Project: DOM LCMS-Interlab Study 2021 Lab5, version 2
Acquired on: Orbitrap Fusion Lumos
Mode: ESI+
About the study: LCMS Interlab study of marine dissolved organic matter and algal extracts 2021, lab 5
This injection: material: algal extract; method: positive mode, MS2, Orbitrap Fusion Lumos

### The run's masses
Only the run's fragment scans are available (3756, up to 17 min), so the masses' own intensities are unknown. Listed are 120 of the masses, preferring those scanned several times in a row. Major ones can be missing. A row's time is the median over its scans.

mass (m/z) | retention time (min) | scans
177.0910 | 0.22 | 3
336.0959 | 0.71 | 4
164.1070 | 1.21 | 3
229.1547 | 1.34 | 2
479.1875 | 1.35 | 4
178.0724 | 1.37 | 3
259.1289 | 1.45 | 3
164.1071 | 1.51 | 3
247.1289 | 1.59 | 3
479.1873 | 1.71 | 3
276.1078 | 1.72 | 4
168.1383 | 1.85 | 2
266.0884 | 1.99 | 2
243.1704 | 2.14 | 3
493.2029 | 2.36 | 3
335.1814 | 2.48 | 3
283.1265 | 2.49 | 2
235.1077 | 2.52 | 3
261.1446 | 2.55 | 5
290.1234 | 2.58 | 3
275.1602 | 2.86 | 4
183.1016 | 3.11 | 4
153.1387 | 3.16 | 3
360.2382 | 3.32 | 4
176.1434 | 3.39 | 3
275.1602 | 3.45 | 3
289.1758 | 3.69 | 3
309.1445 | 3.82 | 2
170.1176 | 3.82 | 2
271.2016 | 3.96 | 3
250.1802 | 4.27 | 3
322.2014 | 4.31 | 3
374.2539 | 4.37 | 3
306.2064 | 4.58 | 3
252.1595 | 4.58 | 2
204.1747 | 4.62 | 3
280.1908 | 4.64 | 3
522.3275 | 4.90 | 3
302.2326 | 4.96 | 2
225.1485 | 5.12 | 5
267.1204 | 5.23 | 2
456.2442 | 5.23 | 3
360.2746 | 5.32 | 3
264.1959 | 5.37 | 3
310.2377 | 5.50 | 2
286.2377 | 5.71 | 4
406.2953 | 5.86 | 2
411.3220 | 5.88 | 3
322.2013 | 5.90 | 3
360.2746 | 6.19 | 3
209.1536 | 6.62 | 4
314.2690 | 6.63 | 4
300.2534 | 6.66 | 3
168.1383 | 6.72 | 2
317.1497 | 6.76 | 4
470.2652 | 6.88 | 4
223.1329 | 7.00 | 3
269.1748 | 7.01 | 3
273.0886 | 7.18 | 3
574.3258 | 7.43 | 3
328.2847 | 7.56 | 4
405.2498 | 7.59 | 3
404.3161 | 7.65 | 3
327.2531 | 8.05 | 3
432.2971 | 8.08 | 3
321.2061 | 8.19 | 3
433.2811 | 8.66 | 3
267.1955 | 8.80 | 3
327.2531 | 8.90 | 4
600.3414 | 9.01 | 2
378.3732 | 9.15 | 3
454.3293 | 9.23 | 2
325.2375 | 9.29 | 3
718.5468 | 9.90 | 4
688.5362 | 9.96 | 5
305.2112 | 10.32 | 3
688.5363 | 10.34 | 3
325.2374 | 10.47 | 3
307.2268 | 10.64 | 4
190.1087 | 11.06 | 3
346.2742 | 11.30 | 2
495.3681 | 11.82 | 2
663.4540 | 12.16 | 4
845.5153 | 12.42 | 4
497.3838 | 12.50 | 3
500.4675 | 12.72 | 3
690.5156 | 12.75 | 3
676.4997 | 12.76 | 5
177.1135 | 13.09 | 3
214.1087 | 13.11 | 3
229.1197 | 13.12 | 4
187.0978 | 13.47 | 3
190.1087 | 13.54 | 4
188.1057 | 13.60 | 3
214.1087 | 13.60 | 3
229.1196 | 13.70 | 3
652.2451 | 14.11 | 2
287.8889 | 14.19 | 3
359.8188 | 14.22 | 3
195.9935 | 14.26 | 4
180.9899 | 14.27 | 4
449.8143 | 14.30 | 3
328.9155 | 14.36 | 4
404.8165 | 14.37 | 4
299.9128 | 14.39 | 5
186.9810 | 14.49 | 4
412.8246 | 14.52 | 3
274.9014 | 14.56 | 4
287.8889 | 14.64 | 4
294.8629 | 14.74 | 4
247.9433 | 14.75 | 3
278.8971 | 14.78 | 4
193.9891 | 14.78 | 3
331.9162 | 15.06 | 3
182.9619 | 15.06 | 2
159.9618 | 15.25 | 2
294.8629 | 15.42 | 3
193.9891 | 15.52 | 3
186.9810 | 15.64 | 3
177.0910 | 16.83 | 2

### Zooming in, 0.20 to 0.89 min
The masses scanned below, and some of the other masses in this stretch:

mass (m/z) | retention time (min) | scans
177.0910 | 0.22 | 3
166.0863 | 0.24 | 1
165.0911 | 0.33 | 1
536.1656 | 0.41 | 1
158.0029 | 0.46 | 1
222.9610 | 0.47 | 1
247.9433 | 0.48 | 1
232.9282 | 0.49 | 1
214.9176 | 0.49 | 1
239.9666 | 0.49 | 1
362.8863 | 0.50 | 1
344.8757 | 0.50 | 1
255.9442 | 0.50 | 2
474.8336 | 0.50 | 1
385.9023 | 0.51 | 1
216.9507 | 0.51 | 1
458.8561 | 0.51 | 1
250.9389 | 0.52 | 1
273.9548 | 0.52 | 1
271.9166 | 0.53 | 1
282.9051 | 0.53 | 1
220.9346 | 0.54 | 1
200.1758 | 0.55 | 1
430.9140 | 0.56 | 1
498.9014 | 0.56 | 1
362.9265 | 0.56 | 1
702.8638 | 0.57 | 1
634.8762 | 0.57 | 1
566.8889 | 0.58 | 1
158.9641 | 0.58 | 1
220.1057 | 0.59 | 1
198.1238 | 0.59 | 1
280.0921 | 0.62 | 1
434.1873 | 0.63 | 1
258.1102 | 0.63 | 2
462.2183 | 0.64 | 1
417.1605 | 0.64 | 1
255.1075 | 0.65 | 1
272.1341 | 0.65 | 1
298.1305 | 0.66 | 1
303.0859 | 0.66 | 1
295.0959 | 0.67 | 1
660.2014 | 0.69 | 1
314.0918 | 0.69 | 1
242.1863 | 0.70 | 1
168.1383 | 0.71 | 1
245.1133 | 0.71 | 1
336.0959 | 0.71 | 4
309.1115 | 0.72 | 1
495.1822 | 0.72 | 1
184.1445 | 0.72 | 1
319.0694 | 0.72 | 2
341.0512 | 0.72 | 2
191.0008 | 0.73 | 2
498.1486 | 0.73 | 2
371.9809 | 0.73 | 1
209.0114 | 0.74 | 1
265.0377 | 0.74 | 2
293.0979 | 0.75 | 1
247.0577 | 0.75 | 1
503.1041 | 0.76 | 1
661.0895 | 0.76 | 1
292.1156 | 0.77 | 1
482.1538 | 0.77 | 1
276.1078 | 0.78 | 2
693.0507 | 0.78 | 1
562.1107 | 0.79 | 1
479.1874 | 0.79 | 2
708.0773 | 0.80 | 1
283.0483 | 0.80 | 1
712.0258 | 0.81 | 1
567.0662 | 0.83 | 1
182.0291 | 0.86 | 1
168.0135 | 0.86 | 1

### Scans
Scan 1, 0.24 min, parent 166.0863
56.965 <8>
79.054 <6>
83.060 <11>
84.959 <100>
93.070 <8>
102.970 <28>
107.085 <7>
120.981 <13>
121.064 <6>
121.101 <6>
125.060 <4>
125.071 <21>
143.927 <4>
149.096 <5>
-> Best ion formula, uncertain: C9H12NO2+. Some main peaks are unassigned, so the spectrum may be mixed.

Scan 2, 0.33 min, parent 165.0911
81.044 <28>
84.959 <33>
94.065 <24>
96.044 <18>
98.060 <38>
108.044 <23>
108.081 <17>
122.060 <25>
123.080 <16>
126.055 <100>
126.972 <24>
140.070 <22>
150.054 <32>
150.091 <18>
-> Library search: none. No confident formula. Mass differences fit C2H2O to 123.080. Fragments with one fitting formula: 122.060 C7H8NO+, 108.044 C6H6NO+, 98.060 C5H8NO+, 96.044 C5H6NO+, 94.065 C6H8N+.

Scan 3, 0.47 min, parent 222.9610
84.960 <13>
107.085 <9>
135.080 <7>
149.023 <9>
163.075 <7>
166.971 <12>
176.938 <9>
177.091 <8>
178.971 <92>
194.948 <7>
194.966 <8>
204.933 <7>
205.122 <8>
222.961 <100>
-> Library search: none. No confident formula. Mass differences fit CO2 to 178.971.

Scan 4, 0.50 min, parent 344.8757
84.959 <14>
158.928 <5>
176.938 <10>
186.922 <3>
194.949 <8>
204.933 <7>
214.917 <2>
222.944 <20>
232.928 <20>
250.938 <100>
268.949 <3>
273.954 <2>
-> Reads as inorganic or metal-containing ion.

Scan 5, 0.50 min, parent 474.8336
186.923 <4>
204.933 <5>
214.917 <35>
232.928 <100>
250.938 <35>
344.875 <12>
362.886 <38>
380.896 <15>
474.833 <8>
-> Reads as inorganic or metal-containing ion.

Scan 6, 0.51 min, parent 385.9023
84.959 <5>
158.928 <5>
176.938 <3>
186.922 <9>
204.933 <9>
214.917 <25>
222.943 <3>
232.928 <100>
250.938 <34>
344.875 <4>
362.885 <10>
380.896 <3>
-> Reads as inorganic or metal-containing ion.

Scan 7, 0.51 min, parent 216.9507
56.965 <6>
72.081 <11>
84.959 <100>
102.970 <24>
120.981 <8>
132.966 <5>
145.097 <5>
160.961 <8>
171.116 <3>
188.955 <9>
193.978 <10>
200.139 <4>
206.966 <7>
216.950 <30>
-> Reads as inorganic or metal-containing ion.

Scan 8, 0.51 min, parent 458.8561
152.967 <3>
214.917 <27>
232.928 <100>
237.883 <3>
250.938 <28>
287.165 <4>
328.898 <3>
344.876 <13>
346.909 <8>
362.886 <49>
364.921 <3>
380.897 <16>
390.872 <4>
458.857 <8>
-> Reads as inorganic or metal-containing ion.

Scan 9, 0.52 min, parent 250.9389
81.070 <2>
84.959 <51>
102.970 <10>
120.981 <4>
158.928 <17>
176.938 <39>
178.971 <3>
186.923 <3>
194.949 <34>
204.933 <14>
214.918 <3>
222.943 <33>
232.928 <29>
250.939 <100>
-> Reads as inorganic or metal-containing ion.

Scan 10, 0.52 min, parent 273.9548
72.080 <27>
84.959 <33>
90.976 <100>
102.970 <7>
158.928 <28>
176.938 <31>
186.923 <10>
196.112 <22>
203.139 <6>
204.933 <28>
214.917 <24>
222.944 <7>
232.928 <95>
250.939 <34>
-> Reads as inorganic or metal-containing ion.

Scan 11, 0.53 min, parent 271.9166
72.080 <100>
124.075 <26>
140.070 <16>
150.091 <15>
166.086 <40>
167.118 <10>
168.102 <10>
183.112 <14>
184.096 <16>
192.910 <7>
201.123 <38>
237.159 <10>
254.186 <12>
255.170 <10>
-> Reads as inorganic or metal-containing ion. This scan alone may not settle the call.

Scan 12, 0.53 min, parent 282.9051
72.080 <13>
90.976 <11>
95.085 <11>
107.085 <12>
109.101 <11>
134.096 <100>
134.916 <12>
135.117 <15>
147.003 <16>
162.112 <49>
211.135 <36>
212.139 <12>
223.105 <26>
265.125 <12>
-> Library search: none. No confident formula. Fragments with one fitting formula: 72.080 C4H10N+.

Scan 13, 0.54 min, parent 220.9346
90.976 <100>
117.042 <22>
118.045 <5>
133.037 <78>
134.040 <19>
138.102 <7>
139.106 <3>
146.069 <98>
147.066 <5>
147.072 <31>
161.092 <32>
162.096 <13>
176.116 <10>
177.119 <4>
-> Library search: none. No confident formula.

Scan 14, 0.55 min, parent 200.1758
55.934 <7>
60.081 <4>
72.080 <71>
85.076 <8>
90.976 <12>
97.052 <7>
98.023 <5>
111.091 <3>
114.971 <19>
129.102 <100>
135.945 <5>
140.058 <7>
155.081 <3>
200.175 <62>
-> Composition C10H22N3O+; not identified further. This scan alone may not settle the call.

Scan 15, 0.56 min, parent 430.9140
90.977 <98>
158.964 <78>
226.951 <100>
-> Reads as salt cluster ion.

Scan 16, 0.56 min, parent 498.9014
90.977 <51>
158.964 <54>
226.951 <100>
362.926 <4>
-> Reads as salt cluster ion.

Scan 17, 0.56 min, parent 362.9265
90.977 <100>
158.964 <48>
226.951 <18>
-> Reads as salt cluster ion.

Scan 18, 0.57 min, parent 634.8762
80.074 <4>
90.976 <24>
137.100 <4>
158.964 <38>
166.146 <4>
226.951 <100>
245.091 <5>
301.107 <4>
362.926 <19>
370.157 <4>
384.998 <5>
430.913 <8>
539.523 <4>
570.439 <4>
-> Reads as salt cluster ion.

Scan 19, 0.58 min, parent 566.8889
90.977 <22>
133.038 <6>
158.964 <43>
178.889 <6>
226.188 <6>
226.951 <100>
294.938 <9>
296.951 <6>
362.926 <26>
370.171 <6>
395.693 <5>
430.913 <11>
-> Reads as salt cluster ion.

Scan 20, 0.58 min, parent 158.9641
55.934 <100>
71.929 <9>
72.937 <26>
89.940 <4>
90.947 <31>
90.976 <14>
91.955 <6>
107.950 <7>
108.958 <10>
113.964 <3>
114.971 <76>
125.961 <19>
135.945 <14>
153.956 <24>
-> Reads as salt cluster ion.

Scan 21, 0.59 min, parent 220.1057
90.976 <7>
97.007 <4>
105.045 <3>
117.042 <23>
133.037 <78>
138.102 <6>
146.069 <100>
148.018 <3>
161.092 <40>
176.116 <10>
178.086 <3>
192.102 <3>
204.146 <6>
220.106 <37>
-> [M+Na]+ of C9H15N3O2; best candidate, uncertain: Hercynine, C[N+](C)(C)C(Cc1cnc[nH]1)C(=O)[O-]. Likely class: Carboxylic acids and derivatives.
Possible structures for C9H15N3O2 [M+Na]+ (probability): 0.56 Hercynine, C[N+](C)(C)C(Cc1cnc[nH]1)C(=O)[O-] | 0.44 not listed

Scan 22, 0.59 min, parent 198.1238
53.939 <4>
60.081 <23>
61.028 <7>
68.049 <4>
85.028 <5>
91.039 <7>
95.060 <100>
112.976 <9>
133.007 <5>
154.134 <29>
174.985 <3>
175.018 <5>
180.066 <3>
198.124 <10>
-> Comes out with scan 21, and together they fit one molecule, C9H15N3O2, as [M+Na]+ there and [M+H]+ here. [M+H]+ of C9H15N3O2; best candidate, uncertain: Hercynine, C[N+](C)(C)C(Cc1cnc[nH]1)C(=O)[O-]. Likely class: Carboxylic acids and derivatives.
Possible structures for C9H15N3O2 [M+H]+ (probability): 0.67 Hercynine, C[N+](C)(C)C(Cc1cnc[nH]1)C(=O)[O-] | 0.33 not listed

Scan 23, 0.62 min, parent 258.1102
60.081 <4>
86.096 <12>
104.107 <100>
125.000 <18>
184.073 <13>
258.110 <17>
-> [M+H]+, C8H20NO6P, C[N+](C)(C)CCOP(=O)([O-])OCC(O)CO, Glycero-3-phosphocholine [level 2] Isomers are not excluded. Belongs to Glycerophospholipids.

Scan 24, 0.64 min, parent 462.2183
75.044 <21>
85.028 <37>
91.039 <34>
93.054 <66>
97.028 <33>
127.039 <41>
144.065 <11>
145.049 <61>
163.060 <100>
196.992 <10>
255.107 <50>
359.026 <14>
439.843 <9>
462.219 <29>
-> Ion C17H36NO13+, likely [M+NH4]+ of C17H32O13; structure open.

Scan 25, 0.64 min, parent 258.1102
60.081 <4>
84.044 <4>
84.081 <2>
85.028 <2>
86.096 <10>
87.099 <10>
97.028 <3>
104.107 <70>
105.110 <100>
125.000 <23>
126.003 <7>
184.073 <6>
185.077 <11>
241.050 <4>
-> Peaks explained: 184.073 C5H15NO4P+, 125.000 C2H6O4P+, 104.107 C5H14NO+, 86.096 C5H12N+, 60.081 C3H10N+. Composition C8H21NO6P+; not identified further. Some main peaks are unassigned, so the spectrum may be mixed.

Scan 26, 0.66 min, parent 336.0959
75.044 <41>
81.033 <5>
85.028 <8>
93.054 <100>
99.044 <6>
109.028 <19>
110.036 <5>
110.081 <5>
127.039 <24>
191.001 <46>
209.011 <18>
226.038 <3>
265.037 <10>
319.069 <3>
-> Assigned ions: 191.001 C6H7O5S+, 93.054 C3H9O3+. Composition C9H22NO10S+; not identified further. Likely class: Glycerolipids.

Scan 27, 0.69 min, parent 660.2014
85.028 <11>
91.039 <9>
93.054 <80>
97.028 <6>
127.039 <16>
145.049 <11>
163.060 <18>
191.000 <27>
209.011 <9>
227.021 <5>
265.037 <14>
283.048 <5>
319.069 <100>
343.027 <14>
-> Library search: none. Formula candidates: C23H39N3O17P+, score 0.10. Fragments with one fitting formula: 163.060 C6H11O5+, 145.049 C6H9O4+, 127.039 C6H7O3+, 93.054 C3H9O3+, 85.028 C4H5O2+.

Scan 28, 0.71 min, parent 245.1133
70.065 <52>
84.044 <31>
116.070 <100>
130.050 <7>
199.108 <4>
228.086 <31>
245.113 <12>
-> Composition C10H17N2O5+; not identified further. Likely class: Carboxylic acids and derivatives.

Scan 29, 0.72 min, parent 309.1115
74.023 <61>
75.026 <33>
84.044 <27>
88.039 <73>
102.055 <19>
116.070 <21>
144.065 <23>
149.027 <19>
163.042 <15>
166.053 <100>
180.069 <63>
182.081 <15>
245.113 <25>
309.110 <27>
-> Composition C11H21N2O6S+; not identified further. Likely class: Carboxylic acids and derivatives.

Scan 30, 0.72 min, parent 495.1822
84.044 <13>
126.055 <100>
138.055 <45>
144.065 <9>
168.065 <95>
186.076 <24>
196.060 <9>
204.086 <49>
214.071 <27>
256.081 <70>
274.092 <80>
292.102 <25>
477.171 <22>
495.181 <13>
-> Peaks explained: 168.065 C8H10NO3+, 126.055 C6H8NO2+. Composition C19H31N2O13+; not identified further. Likely class: Organooxygen compounds.

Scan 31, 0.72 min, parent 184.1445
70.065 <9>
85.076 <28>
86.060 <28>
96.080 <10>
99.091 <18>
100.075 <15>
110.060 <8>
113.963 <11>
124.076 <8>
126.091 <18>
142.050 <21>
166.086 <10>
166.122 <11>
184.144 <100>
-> Best ion formula, uncertain: C9H18N3O+. This spectrum alone may not be enough to confirm it.

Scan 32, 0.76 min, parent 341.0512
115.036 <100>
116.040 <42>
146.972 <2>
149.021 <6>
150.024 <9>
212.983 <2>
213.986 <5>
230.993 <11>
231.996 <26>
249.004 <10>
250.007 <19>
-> [M+Na]+ of C9H18O10S; a weak lead is O=S(=O)(O)CC1OC(OCC(O)CO)C(O)C(O)C1O or something close to it. Likely class: Glycerolipids.
Possible structures for C9H18O10S [M+Na]+ (probability): 0.35 O=S(=O)(O)CC1OC(OCC(O)CO)C(O)C(O)C1O | 0.08 O=S(=O)(O)CC1OC(OC(CO)CO)C(O)C(O)C1O | 0.57 not listed

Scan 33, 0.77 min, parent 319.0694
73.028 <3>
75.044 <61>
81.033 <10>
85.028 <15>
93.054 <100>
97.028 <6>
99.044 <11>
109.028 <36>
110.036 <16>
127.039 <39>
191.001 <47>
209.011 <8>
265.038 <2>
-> Appears at about the same time as scan 32, and together they fit one molecule, C9H18O10S, as [M+Na]+ there and [M+H]+ here. That would make the ion C9H19O10S+.
Possible structures for C9H18O10S [M+H]+ (probability): 0.48 O=S(=O)(O)CC1OC(OCC(O)CO)C(O)C(O)C1O | 0.12 O=S(=O)(O)CC1OC(OC(CO)CO)C(O)C(O)C1O | 0.40 not listed

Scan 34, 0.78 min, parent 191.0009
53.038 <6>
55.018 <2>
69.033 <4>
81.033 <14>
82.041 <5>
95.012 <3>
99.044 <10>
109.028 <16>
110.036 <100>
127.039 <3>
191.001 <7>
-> Composition C6H7O5S+; not identified further.

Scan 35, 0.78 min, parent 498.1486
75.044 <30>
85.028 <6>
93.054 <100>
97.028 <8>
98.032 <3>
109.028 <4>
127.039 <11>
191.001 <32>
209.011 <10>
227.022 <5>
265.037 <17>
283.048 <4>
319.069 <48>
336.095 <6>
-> Ion C15H32NO15S+, likely [M+NH4]+ of C15H28O15S; structure open. Likely class: Glycerolipids.

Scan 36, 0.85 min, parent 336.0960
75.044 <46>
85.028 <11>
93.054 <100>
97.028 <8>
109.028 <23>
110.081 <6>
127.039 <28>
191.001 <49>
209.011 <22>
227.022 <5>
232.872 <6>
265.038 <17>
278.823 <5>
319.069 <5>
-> Comes out with scan 32, and the two masses fit one molecule, C9H18O10S, as [M+Na]+ there and [M+NH4]+ here. Assigned ions: 191.001 C6H7O5S+, 93.054 C3H9O3+. [M+NH4]+ of C9H18O10S; a weak lead is O=S(=O)(O)CC1OC(OCC(O)CO)C(O)C(O)C1O or something close to it. Likely class: Glycerolipids.

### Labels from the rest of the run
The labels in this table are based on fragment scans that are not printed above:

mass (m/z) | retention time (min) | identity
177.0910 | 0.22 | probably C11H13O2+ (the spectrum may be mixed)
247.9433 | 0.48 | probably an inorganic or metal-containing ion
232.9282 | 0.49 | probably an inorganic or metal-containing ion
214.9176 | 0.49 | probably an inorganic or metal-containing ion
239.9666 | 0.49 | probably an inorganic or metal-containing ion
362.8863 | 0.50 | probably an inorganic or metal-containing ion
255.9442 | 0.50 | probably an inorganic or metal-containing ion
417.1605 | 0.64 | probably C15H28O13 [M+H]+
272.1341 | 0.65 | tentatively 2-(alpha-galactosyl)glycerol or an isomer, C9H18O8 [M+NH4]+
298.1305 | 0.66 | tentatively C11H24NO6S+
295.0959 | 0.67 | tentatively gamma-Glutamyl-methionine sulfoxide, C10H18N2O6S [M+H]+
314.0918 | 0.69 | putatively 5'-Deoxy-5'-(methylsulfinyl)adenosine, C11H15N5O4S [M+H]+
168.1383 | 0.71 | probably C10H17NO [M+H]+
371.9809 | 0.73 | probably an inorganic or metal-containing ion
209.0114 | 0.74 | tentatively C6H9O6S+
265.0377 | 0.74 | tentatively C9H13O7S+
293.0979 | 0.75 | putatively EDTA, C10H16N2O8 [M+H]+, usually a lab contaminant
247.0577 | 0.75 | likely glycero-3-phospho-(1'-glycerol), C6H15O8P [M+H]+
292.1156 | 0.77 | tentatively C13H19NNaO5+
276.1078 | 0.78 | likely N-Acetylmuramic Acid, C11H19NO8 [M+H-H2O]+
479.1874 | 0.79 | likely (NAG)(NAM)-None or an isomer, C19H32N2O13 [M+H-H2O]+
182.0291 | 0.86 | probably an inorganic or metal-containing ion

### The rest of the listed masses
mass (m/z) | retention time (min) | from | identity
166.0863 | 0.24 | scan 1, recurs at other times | tentatively C9H12NO2+ (the spectrum may be mixed) (perhaps background, or a peak's tail)
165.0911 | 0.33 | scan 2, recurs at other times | not assigned (perhaps background, or a peak's tail)
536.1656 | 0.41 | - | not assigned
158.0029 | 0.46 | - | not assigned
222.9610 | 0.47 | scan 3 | not assigned
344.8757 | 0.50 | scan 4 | probably an inorganic or metal-containing ion
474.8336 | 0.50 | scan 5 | probably an inorganic or metal-containing ion
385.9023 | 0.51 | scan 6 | probably an inorganic or metal-containing ion
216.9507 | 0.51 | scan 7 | probably an inorganic or metal-containing ion
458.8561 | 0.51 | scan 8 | probably an inorganic or metal-containing ion
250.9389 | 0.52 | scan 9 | probably an inorganic or metal-containing ion
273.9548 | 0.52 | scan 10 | probably an inorganic or metal-containing ion
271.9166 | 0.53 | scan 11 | probably an inorganic or metal-containing ion
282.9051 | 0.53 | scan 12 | not assigned
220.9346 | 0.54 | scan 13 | not assigned
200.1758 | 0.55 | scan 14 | probably C10H22N3O+
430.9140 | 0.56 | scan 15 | probably a salt cluster ion
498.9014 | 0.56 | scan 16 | probably a salt cluster ion
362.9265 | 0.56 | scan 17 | probably a salt cluster ion
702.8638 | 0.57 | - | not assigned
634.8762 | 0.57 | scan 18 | probably a salt cluster ion
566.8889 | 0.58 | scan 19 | probably a salt cluster ion
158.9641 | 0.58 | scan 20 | probably a salt cluster ion
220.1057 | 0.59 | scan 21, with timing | probably [M+Na]+ of the molecule that gives 198.1238 (tentatively Hercynine)
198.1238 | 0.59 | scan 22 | tentatively Hercynine, C9H15N3O2 [M+H]+
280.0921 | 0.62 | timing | probably [M+Na]+ of the molecule that gives 258.1102 (putatively Glycero-3-phosphocholine)
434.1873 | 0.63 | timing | probably [M+NH4]+ of the molecule that gives 417.1605 (C15H28O13)
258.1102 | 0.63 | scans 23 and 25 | putatively Glycero-3-phosphocholine, C8H20NO6P [M+H]+
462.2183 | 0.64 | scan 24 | probably C17H32O13 [M+NH4]+
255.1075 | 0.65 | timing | probably [M+H]+ of the molecule that gives 272.1341 (tentatively 2-(alpha-galactosyl)glycerol or an isomer)
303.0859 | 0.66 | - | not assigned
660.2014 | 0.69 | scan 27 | not assigned
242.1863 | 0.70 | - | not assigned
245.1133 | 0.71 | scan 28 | C10H17N2O5+
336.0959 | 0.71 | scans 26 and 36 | tentatively O=S(=O)(O)CC1OC(OCC(O)CO)C(O)C(O)C1O or an isomer, C9H18O10S [M+NH4]+
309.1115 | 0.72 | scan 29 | C11H21N2O6S+
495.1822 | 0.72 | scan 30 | C19H31N2O13+
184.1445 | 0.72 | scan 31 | tentatively C9H18N3O+
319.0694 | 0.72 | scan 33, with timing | probably [M+H]+ of the molecule that gives 336.0959 (tentatively O=S(=O)(O)CC1OC(OCC(O)CO)C(O)C(O)C1O or an isomer)
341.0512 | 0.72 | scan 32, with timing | probably [M+Na]+ of the molecule that gives 336.0959 (tentatively O=S(=O)(O)CC1OC(OCC(O)CO)C(O)C(O)C1O or an isomer)
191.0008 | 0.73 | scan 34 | C6H7O5S+
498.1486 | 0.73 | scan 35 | probably C15H28O15S [M+NH4]+
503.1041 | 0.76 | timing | probably [M+Na]+ of the molecule that gives 498.1486 (C15H28O15S)
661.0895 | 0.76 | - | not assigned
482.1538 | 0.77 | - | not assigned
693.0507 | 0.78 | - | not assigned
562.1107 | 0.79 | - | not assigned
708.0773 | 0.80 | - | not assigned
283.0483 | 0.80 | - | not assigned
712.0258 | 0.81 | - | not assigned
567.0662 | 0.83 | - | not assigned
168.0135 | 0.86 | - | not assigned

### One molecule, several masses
- At 0.59 min, 2 masses probably come from one molecule, tentatively Hercynine (C9H15N3O2): 198.1238 [M+H]+ and 220.1057 [M+Na]+.
- At 0.63 min, 2 masses probably come from one molecule, putatively Glycero-3-phosphocholine (C8H20NO6P): 258.1102 [M+H]+ and 280.0921 [M+Na]+.
- At 0.64 min, 2 masses probably come from one molecule, C15H28O13: 417.1605 [M+H]+ and 434.1873 [M+NH4]+.
- At 0.65 min, 2 masses probably come from one molecule, tentatively 2-(alpha-galactosyl)glycerol or an isomer (C9H18O8): 272.1341 [M+NH4]+ and 255.1075 [M+H]+.
- At 0.71 min, 3 masses probably come from one molecule, tentatively O=S(=O)(O)CC1OC(OCC(O)CO)C(O)C(O)C1O or an isomer (C9H18O10S): 336.0959 [M+NH4]+, 319.0694 [M+H]+ and 341.0512 [M+Na]+.
- At 0.73 min, 2 masses probably come from one molecule, C15H28O15S: 498.1486 [M+NH4]+ and 503.1041 [M+Na]+.